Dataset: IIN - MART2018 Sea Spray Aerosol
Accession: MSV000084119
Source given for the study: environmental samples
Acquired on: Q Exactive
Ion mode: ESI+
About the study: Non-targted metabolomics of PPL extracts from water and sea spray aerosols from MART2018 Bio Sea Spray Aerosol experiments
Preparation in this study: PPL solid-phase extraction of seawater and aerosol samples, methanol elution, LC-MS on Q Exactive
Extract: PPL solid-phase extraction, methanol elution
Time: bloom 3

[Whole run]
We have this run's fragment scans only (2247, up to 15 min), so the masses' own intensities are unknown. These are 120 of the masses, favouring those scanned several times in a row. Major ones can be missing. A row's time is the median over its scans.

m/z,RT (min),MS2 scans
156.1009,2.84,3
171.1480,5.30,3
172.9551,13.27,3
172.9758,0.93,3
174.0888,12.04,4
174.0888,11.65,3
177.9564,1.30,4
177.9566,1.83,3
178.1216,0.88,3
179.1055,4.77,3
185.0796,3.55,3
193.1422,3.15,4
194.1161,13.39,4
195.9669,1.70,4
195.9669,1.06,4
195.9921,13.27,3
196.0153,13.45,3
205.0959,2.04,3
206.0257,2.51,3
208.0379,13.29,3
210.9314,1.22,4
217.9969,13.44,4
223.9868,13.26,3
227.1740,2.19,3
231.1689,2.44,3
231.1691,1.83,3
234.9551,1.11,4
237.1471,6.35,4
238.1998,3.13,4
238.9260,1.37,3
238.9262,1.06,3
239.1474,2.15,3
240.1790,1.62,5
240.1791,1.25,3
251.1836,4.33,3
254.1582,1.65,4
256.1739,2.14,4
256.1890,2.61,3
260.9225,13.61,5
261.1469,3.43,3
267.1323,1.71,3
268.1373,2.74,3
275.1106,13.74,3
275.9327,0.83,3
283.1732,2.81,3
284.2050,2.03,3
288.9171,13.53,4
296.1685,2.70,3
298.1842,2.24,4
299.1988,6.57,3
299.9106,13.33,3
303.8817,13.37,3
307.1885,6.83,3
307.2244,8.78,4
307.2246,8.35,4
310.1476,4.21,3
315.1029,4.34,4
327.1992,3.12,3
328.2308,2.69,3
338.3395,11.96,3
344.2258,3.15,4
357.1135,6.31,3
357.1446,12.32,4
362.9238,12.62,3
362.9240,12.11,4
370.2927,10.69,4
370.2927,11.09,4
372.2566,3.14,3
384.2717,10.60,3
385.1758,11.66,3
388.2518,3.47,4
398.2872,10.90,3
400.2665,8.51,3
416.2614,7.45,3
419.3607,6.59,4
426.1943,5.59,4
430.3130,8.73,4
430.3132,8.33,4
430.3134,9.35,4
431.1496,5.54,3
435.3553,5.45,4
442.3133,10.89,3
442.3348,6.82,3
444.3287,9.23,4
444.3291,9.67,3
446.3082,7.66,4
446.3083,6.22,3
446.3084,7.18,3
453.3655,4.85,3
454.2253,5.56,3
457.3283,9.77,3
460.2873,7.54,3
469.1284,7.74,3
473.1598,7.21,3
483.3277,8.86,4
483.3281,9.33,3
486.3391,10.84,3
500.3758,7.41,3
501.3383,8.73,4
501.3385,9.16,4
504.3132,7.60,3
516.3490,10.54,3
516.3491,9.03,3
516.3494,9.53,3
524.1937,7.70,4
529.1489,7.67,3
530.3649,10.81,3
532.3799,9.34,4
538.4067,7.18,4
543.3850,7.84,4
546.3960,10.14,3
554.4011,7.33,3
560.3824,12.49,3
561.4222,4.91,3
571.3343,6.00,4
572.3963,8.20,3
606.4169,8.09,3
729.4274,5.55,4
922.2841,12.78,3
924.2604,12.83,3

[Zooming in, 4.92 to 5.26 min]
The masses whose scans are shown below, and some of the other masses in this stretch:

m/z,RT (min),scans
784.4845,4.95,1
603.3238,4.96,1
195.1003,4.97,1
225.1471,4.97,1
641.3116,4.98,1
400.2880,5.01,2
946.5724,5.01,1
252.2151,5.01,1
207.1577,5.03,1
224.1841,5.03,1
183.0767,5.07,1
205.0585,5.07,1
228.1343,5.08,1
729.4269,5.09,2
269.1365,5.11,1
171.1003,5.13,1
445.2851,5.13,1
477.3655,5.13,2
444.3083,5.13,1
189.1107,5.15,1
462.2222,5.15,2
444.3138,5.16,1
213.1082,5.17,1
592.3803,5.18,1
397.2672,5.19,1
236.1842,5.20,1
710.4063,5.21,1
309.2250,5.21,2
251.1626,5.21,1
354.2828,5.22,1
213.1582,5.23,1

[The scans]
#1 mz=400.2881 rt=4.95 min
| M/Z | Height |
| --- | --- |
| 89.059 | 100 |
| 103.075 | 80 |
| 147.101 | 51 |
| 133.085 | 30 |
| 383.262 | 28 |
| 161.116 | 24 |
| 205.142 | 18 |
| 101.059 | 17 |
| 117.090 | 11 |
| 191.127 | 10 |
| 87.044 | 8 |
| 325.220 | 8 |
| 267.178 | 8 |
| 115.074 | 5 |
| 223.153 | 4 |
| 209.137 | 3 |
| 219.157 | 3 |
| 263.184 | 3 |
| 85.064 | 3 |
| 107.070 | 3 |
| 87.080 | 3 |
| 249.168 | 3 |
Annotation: Likely formula C18H38O8 ([M+NH4]+, ion C18H42NO8+). Confidence 0.85.
Annotated peaks: m/z 383.262 C18H39O8+ (NH3 lost); m/z 325.220 C15H33O7+ (C3H9NO lost); m/z 267.178 C12H27O6+; m/z 223.153 C10H23O5+; m/z 205.142 C10H21O4+; m/z 191.127 C9H19O4+; m/z 161.116 C8H17O3+; m/z 147.101 C7H15O3+; m/z 133.085 C6H13O3+; m/z 117.090 C6H13O2+; m/z 115.074 C6H11O2+; m/z 103.075 C5H11O2+; m/z 101.059 C5H9O2+; m/z 89.059 C4H9O2+; m/z 87.044 C4H7O2+

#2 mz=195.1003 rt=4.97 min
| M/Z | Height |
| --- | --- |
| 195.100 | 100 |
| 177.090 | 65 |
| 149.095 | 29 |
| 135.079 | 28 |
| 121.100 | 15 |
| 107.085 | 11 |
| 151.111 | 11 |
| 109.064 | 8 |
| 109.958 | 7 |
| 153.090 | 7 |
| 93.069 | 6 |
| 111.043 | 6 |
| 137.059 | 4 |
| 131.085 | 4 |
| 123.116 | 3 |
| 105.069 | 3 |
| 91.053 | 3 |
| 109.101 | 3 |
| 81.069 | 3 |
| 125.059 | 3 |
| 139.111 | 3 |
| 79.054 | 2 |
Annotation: Likely formula C11H14O3 ([M+H]+, ion C11H15O3+). Confidence 0.93.
Annotated peaks: m/z 195.100 precursor; m/z 177.090 C11H13O2+ (H2O lost); m/z 153.090 C9H13O2+ (C2H2O lost); m/z 151.111 C10H15O+ (CO2 lost); m/z 149.095 C10H13O+ (CH2O2 lost); m/z 137.059 C8H9O2+ (C3H6O lost); m/z 135.079 C9H11O+ (C2H4O2 lost); m/z 131.085 C10H11+ (CH2O2 + H2O lost); m/z 123.116 C9H15+ (C2O3 lost); m/z 121.100 C9H13+ (C2H2O3 lost); m/z 111.043 C6H7O2+ (C5H8O lost); m/z 109.101 C8H13+ (C3H2O3 lost); m/z 109.064 C7H9O+ (C4H6O2 lost); m/z 107.085 C8H11+ (C3H4O3 lost); m/z 105.069 C8H9+ (C3H6O3 lost); m/z 93.069 C7H9+; m/z 91.053 C7H7+; m/z 81.069 C6H9+
Possible structures for C11H14O3 [M+H]+ (probability): 0.27 Dehydrololiolide, (R)-, CC1(C)CC(=O)CC2(C)OC(=O)C=C12; 0.73 something else

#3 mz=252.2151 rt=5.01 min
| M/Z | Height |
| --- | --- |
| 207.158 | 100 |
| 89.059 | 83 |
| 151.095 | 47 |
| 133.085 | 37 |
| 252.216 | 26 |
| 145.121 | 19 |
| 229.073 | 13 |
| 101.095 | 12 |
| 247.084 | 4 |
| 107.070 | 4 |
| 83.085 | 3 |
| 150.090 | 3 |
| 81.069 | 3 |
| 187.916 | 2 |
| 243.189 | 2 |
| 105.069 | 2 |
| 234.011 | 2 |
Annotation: Likely formula C12H26O4 ([M+NH4]+, ion C12H30NO4+). Confidence 0.94. Likely class: Organooxygen compounds.
Annotated peaks: m/z 252.216 precursor; m/z 207.158 C10H23O4+ (C2H7N lost); m/z 151.095 C6H15O4+; m/z 133.085 C6H13O3+; m/z 101.095 C6H13O+; m/z 89.059 C4H9O2+

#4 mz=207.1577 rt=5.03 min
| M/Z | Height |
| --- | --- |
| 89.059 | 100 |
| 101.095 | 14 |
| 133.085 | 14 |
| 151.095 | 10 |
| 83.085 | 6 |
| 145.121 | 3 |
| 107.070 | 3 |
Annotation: Ion formula C10H23O4+; adduct and structure open. Confidence 1.00. Likely class: Organooxygen compounds.
Annotated peaks: m/z 151.095 C6H15O4+ (C4H8 lost); m/z 133.085 C6H13O3+ (C4H10O lost); m/z 101.095 C6H13O+; m/z 89.059 C4H9O2+; m/z 83.085 C6H11+

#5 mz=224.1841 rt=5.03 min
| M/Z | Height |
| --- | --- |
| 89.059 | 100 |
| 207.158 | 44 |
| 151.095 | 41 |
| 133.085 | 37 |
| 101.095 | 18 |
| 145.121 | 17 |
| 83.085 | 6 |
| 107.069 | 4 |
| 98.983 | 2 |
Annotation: C10H22O4, seen as [M+NH4]+; assigned to Triethylene glycol monobutyl ether, CCCCOCCOCCOCCO. Confidence 0.96. Likely class: Organooxygen compounds.
Annotated peaks: m/z 207.158 C10H23O4+ (NH3 lost); m/z 151.095 C6H15O4+ (C4H11N lost); m/z 145.121 C8H17O2+; m/z 107.069 C4H11O3+; m/z 101.095 C6H13O+; m/z 89.059 C4H9O2+; m/z 83.085 C6H11+
Possible structures for C10H22O4 [M+NH4]+ (probability): 0.96 Triethylene glycol monobutyl ether, CCCCOCCOCCOCCO; 0.04 something else

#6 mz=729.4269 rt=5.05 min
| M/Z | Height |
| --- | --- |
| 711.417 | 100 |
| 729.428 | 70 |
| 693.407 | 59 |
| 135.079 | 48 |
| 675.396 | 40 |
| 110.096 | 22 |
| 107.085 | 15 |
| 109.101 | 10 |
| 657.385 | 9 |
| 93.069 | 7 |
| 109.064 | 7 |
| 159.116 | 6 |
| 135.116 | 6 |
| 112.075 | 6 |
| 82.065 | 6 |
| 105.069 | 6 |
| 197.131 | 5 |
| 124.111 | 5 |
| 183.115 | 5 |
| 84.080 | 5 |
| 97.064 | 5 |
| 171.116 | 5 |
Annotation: Likely formula C40H60N2O10 ([M+H]+, ion C40H61N2O10+). Confidence 0.76.
Annotated peaks: m/z 729.428 precursor; m/z 711.417 C40H59N2O9+ (H2O lost); m/z 693.407 C40H57N2O8+ (2 H2O lost); m/z 675.396 C40H55N2O7+ (3 H2O lost); m/z 657.385 C40H53N2O6+; m/z 197.131 C15H17+; m/z 183.115 C14H15+; m/z 171.116 C13H15+; m/z 159.116 C12H15+; m/z 135.116 C10H15+; m/z 135.079 C9H11O+; m/z 124.111 C8H14N+; m/z 112.075 C6H10NO+; m/z 110.096 C7H12N+; m/z 109.101 C8H13+; m/z 109.064 C7H9O+; m/z 107.085 C8H11+; m/z 105.069 C8H9+; m/z 97.064 C6H9O+; m/z 93.069 C7H9+; m/z 84.080 C5H10N+; m/z 82.065 C5H8N+

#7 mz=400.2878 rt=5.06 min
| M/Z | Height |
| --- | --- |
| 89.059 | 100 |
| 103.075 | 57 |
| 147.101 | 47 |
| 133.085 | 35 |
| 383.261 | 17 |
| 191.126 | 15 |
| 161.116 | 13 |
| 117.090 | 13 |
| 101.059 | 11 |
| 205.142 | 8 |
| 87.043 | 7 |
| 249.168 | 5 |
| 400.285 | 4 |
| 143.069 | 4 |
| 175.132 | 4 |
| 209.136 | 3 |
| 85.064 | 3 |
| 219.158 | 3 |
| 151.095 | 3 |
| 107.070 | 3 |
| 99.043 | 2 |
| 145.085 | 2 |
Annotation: Likely formula C18H38O8 ([M+NH4]+, ion C18H42NO8+). Confidence 0.85. Likely class: Organooxygen compounds.
Annotated peaks: m/z 400.285 precursor; m/z 383.261 C18H39O8+ (NH3 lost); m/z 205.142 C10H21O4+; m/z 191.126 C9H19O4+; m/z 161.116 C8H17O3+; m/z 147.101 C7H15O3+; m/z 133.085 C6H13O3+; m/z 117.090 C6H13O2+; m/z 103.075 C5H11O2+; m/z 101.059 C5H9O2+; m/z 89.059 C4H9O2+; m/z 87.043 C4H7O2+

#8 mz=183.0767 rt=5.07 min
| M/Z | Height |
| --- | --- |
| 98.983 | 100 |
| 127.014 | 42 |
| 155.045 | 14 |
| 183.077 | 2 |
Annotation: C6H15O4P, seen as [M+H]+; assigned to Triethyl phosphate, CCOP(=O)(OCC)OCC. Confidence 0.98. Likely class: Organic phosphoric acids and derivatives.
Annotated peaks: m/z 183.077 precursor; m/z 155.045 C4H12O4P+ (C2H4 lost); m/z 127.014 C2H8O4P+ (C4H8 lost); m/z 98.983 H4O4P+ (C6H12 lost)
Possible structures for C6H15O4P [M+H]+ (probability): 0.98 Triethyl phosphate, CCOP(=O)(OCC)OCC; 0.02 something else

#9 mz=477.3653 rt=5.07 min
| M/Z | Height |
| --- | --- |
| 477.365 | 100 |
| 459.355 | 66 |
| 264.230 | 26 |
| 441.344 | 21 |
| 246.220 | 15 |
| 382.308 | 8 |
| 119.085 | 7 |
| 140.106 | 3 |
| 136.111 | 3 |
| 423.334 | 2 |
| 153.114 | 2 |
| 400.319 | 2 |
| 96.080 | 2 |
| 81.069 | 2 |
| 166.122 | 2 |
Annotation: Likely formula C28H48N2O4 ([M+H]+, ion C28H49N2O4+). Confidence 0.76.
Annotated peaks: m/z 477.365 precursor; m/z 459.355 C28H47N2O3+ (H2O lost); m/z 441.344 C28H45N2O2+ (2 H2O lost); m/z 382.308 C26H40NO+; m/z 264.230 C17H30NO+; m/z 246.220 C17H28N+; m/z 140.106 C8H14NO+; m/z 136.111 C9H14N+; m/z 119.085 C9H11+

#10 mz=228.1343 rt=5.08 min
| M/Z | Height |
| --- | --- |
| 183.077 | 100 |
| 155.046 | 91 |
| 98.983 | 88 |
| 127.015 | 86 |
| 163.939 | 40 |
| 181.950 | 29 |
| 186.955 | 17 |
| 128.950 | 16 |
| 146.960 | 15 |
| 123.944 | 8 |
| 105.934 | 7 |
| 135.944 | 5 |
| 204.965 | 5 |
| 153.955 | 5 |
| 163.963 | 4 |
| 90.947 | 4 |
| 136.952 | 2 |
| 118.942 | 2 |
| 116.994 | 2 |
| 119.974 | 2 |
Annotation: Tentative composition C8H23NO4P+. This spectrum alone may not be enough to confirm it. Confidence 0.81.
Annotated peaks: m/z 183.077 C6H16O4P+ (C2H7N lost); m/z 155.046 C4H12O4P+ (C4H11N lost); m/z 127.015 C2H8O4P+; m/z 98.983 H4O4P+
Possible structures for C8H19O4P [M+NH4]+ (probability): 0.29 butyl diethyl phosphate, CCCCOP(=O)(OCC)OCC; 0.71 something else

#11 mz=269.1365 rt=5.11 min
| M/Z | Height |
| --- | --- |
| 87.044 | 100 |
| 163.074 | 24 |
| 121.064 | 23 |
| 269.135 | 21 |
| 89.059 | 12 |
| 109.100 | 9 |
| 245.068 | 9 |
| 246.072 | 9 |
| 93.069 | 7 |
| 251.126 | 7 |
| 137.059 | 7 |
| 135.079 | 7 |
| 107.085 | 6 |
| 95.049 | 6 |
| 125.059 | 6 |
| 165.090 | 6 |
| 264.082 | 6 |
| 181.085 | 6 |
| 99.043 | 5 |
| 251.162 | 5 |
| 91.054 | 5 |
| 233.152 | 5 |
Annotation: Ion formula C14H21O5+; adduct and structure open. Confidence 0.98.
Annotated peaks: m/z 269.135 precursor; m/z 251.126 C14H19O4+ (H2O lost); m/z 181.085 C10H13O3+ (C4H8O2 lost); m/z 165.090 C10H13O2+; m/z 163.074 C10H11O2+; m/z 137.059 C8H9O2+; m/z 135.079 C9H11O+; m/z 125.059 C7H9O2+; m/z 121.064 C8H9O+; m/z 109.100 C8H13+; m/z 107.085 C8H11+; m/z 99.043 C5H7O2+; m/z 95.049 C6H7O+; m/z 93.069 C7H9+; m/z 91.054 C7H7+; m/z 89.059 C4H9O2+; m/z 87.044 C4H7O2+

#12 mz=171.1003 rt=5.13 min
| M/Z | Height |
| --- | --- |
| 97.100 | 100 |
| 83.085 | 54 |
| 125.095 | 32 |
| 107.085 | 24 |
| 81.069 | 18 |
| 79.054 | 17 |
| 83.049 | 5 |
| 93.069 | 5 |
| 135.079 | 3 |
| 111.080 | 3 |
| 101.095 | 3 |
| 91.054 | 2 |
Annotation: Ion formula C9H15O3+; adduct and structure open. Confidence 1.00.
Annotated peaks: m/z 125.095 C8H13O+ (CH2O2 lost); m/z 107.085 C8H11+ (CH2O2 + H2O lost); m/z 97.100 C7H13+ (C2H2O3 lost); m/z 93.069 C7H9+ (C2H6O3 lost); m/z 83.085 C6H11+ (C3H4O3 lost); m/z 83.049 C5H7O+ (C4H8O2 lost); m/z 81.069 C6H9+ (C3H6O3 lost); m/z 79.054 C6H7+ (C3H8O3 lost)

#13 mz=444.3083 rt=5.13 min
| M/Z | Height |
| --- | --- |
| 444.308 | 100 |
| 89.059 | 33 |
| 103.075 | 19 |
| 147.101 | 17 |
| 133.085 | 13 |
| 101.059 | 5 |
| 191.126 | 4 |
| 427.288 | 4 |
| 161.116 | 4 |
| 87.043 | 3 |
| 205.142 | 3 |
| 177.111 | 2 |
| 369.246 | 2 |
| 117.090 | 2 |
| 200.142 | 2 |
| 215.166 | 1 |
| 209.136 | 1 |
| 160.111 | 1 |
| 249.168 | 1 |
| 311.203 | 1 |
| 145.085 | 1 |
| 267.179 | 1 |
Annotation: Low-mass fragments fit 161.116 C8H17O3+, 147.101 C7H15O3+, 133.085 C6H13O3+, 117.090 C6H13O2+, 103.075 C5H11O2+, 101.059 C5H9O2+, 89.059 C4H9O2+, 87.043 C4H7O2+.

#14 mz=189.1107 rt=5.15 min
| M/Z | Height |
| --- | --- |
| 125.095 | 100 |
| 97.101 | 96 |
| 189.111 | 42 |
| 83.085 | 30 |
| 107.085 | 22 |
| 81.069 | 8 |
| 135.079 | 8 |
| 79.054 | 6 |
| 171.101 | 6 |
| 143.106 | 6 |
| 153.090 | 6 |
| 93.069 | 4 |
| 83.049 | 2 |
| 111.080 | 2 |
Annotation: C9H16O4, seen as [M+H]+. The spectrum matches Azelaic acid, O=C(O)CCCCCCCC(=O)O (MSI level 2).
Annotated peaks: m/z 189.111 precursor; m/z 171.101 C9H15O3+ (H2O lost); m/z 153.090 C9H13O2+ (2 H2O lost); m/z 143.106 C8H15O2+ (CH2O2 lost); m/z 135.079 C9H11O+ (3 H2O lost); m/z 125.095 C8H13O+ (CH2O2 + H2O lost); m/z 111.080 C7H11O+ (C2H6O3 lost); m/z 107.085 C8H11+; m/z 97.101 C7H13+ (C2H4O4 lost); m/z 93.069 C7H9+; m/z 83.085 C6H11+; m/z 83.049 C5H7O+; m/z 81.069 C6H9+; m/z 79.054 C6H7+

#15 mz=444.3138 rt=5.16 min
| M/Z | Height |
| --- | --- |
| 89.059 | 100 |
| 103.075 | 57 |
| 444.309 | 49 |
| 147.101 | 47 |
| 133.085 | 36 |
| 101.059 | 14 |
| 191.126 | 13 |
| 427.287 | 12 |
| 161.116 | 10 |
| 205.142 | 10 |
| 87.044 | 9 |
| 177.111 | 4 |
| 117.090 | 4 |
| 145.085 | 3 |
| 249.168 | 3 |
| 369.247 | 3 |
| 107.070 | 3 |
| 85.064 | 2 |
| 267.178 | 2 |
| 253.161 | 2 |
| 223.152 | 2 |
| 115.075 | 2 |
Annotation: Likely formula C20H42O9 ([M+NH4]+, ion C20H46NO9+). Confidence 0.93. Likely class: Organooxygen compounds.
Annotated peaks: m/z 444.309 precursor; m/z 427.287 C20H43O9+ (NH3 lost); m/z 205.142 C10H21O4+; m/z 191.126 C9H19O4+; m/z 177.111 C8H17O4+; m/z 161.116 C8H17O3+; m/z 147.101 C7H15O3+; m/z 133.085 C6H13O3+; m/z 117.090 C6H13O2+; m/z 103.075 C5H11O2+; m/z 101.059 C5H9O2+; m/z 89.059 C4H9O2+; m/z 87.044 C4H7O2+

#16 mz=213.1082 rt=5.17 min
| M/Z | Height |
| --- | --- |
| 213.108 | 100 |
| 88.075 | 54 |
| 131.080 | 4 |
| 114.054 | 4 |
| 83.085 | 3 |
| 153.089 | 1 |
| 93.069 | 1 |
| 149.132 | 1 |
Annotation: Ion formula C9H18NaO4+; adduct and structure open. This ion alone may not settle the call.

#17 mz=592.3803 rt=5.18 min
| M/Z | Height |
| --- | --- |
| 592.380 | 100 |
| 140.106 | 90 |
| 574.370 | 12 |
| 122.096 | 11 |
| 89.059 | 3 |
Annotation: Ion formula C33H54NO8+; adduct and structure open. Confidence 0.91.
Annotated peaks: m/z 592.380 precursor; m/z 574.370 C33H52NO7+ (H2O lost); m/z 140.106 C8H14NO+; m/z 122.096 C8H12N+

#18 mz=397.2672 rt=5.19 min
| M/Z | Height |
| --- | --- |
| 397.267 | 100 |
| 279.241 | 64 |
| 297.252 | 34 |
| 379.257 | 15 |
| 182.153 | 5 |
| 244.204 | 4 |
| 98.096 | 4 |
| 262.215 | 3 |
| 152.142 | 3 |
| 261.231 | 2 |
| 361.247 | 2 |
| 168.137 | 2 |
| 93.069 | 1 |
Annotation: Tentative composition C21H37N2O5+. Confidence 0.57.
Annotated peaks: m/z 397.267 precursor; m/z 379.257 C21H35N2O4+ (H2O lost); m/z 297.252 C17H33N2O2+; m/z 279.241 C17H31N2O+; m/z 262.215 C17H28NO+; m/z 244.204 C17H26N+; m/z 182.153 C11H20NO+; m/z 98.096 C6H12N+

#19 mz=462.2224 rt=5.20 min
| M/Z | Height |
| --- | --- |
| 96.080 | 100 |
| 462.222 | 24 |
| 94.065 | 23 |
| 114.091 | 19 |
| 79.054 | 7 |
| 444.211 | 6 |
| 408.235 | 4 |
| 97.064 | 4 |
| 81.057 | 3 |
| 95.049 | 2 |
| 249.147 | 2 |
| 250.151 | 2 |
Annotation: Formula candidates: C21H37NO8P+, score 0.89. Top candidate: [M+H]+ of C21H36NO8P. Assuming C21H37NO8P+: assigned ions: 444.211 C21H35NO7P+, 114.091 C6H12NO+, 96.080 C6H10N+, 94.065 C6H8N+, 79.054 C6H7+.

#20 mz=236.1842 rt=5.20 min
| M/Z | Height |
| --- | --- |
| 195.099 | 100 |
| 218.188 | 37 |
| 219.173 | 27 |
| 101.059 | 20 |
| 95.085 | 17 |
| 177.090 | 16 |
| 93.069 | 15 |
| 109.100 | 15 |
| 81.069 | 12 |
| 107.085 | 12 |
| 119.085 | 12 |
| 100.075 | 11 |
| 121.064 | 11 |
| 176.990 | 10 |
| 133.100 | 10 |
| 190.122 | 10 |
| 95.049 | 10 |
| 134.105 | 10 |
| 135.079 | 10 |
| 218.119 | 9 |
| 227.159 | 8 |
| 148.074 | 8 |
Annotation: Not annotated.

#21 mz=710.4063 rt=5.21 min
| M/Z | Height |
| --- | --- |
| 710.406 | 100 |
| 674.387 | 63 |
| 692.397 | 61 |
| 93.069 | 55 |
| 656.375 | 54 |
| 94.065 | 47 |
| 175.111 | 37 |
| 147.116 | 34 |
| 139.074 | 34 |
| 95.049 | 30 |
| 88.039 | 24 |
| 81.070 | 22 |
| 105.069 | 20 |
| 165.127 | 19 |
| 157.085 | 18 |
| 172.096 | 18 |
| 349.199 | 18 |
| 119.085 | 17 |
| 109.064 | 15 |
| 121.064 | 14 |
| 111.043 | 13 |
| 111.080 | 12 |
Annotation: Ion formula C37H60NO12+; adduct and structure open. Confidence 0.97.
Annotated peaks: m/z 710.406 precursor; m/z 692.397 C37H58NO11+ (H2O lost); m/z 674.387 C37H56NO10+ (2 H2O lost); m/z 656.375 C37H54NO9+ (3 H2O lost); m/z 349.199 C20H29O5+; m/z 175.111 C12H15O+; m/z 172.096 C8H14NO3+; m/z 165.127 C11H17O+; m/z 157.085 C8H13O3+; m/z 147.116 C11H15+; m/z 139.074 C8H11O2+; m/z 121.064 C8H9O+; m/z 119.085 C9H11+; m/z 111.080 C7H11O+; m/z 111.043 C6H7O2+; m/z 109.064 C7H9O+; m/z 105.069 C8H9+; m/z 95.049 C6H7O+; m/z 94.065 C6H8N+; m/z 93.069 C7H9+; m/z 88.039 C3H6NO2+; m/z 81.070 C6H9+

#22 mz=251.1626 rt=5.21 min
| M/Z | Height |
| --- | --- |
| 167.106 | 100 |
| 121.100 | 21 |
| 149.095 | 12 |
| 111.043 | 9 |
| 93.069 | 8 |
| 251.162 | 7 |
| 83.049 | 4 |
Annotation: Likely formula C15H22O3 ([M+H]+, ion C15H23O3+). Confidence 0.83.
Annotated peaks: m/z 251.162 precursor; m/z 167.106 C10H15O2+ (C5H8O lost); m/z 149.095 C10H13O+; m/z 121.100 C9H13+; m/z 111.043 C6H7O2+; m/z 93.069 C7H9+; m/z 83.049 C5H7O+

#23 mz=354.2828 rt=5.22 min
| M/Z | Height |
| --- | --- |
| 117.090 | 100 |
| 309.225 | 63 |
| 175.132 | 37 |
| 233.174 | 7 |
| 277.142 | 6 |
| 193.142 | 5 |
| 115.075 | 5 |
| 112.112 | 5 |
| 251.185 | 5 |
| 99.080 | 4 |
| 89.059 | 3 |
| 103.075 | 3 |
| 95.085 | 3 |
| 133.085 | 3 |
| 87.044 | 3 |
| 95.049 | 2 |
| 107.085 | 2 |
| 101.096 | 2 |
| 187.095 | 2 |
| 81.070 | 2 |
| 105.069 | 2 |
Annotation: Likely formula C17H36O6 ([M+NH4]+, ion C17H40NO6+). Confidence 0.95. Likely class: Organooxygen compounds.
Annotated peaks: m/z 309.225 C15H33O6+ (C2H7N lost); m/z 193.142 C9H21O4+; m/z 175.132 C9H19O3+; m/z 117.090 C6H13O2+; m/z 115.075 C6H11O2+
Possible structures for C17H36O6 [M+NH4]+ (probability): 0.43 CCOCC(C)OCC(C)OCC(C)OCC(C)OCC(C)O; 0.11 CCOC(C)COC(C)COC(C)COC(C)COC(C)CO; 0.03 CCOCCCOCCCOCCCOCCCOCCCO (in silico); 0.43 something else

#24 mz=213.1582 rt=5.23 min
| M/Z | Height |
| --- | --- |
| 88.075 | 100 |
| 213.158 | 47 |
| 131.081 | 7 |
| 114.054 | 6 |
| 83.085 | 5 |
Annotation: Ion formula C11H21N2O2+; adduct and structure open. Confidence 1.00. Likely class: Oxazinanes.
Annotated peaks: m/z 213.158 precursor; m/z 131.081 C5H11N2O2+ (C6H10 lost); m/z 114.054 C5H8NO2+ (C6H13N lost); m/z 88.075 C4H10NO+; m/z 83.085 C6H11+

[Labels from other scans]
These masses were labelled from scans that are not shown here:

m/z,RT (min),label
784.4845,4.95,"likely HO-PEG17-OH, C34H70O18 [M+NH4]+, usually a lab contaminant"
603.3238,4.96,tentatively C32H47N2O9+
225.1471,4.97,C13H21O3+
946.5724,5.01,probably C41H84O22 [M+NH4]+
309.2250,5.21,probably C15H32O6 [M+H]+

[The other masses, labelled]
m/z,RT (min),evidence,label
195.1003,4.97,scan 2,probably C11H14O3 [M+H]+
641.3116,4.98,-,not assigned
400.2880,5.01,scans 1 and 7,"probably C18H38O8 [M+NH4]+, in a PEG-type series, so probably a contaminant"
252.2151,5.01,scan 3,probably C12H26O4 [M+NH4]+
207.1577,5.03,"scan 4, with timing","probably [M+H]+ of the molecule that gives 224.1841 (Triethylene glycol monobutyl ether), usually a lab contaminant"
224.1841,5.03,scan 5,"Triethylene glycol monobutyl ether, C10H22O4 [M+NH4]+, usually a lab contaminant"
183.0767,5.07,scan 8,"Triethyl phosphate, C6H15O4P [M+H]+, usually a lab contaminant"
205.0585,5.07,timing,"probably [M+Na]+ of the molecule that gives 183.0767 (Triethyl phosphate), usually a lab contaminant"
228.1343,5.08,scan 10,tentatively C8H23NO4P+
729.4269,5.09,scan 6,probably C40H60N2O10 [M+H]+
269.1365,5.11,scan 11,C14H21O5+
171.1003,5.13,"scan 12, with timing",probably [M+H-H2O]+ of the molecule that gives 189.1107 (putatively Azelaic acid)
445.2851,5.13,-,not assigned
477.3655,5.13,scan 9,probably C28H48N2O4 [M+H]+
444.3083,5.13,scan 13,not assigned
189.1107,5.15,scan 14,"putatively Azelaic acid, C9H16O4 [M+H]+"
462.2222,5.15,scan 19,not assigned
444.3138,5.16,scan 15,"probably C20H42O9 [M+NH4]+, in a PEG-type series, so probably a contaminant"
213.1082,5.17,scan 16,probably C9H18NaO4+
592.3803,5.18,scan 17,C33H54NO8+
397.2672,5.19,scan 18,tentatively C21H37N2O5+
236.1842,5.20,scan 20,not assigned
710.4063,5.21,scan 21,C37H60NO12+
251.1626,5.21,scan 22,probably C15H22O3 [M+H]+
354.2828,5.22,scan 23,probably C17H36O6 [M+NH4]+
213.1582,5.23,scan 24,C11H21N2O2+

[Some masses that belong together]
- At 5.03 min, 2 masses probably come from one molecule, Triethylene glycol monobutyl ether (C10H22O4), usually a lab contaminant: 224.1841 [M+NH4]+ and 207.1577 [M+H]+.
- At 5.07 min, 2 masses probably come from one molecule, Triethyl phosphate (C6H15O4P), usually a lab contaminant: 183.0767 [M+H]+ and 205.0585 [M+Na]+.
- At 5.15 min, 2 masses probably come from one molecule, putatively Azelaic acid (C9H16O4): 189.1107 [M+H]+ and 171.1003 [M+H-H2O]+.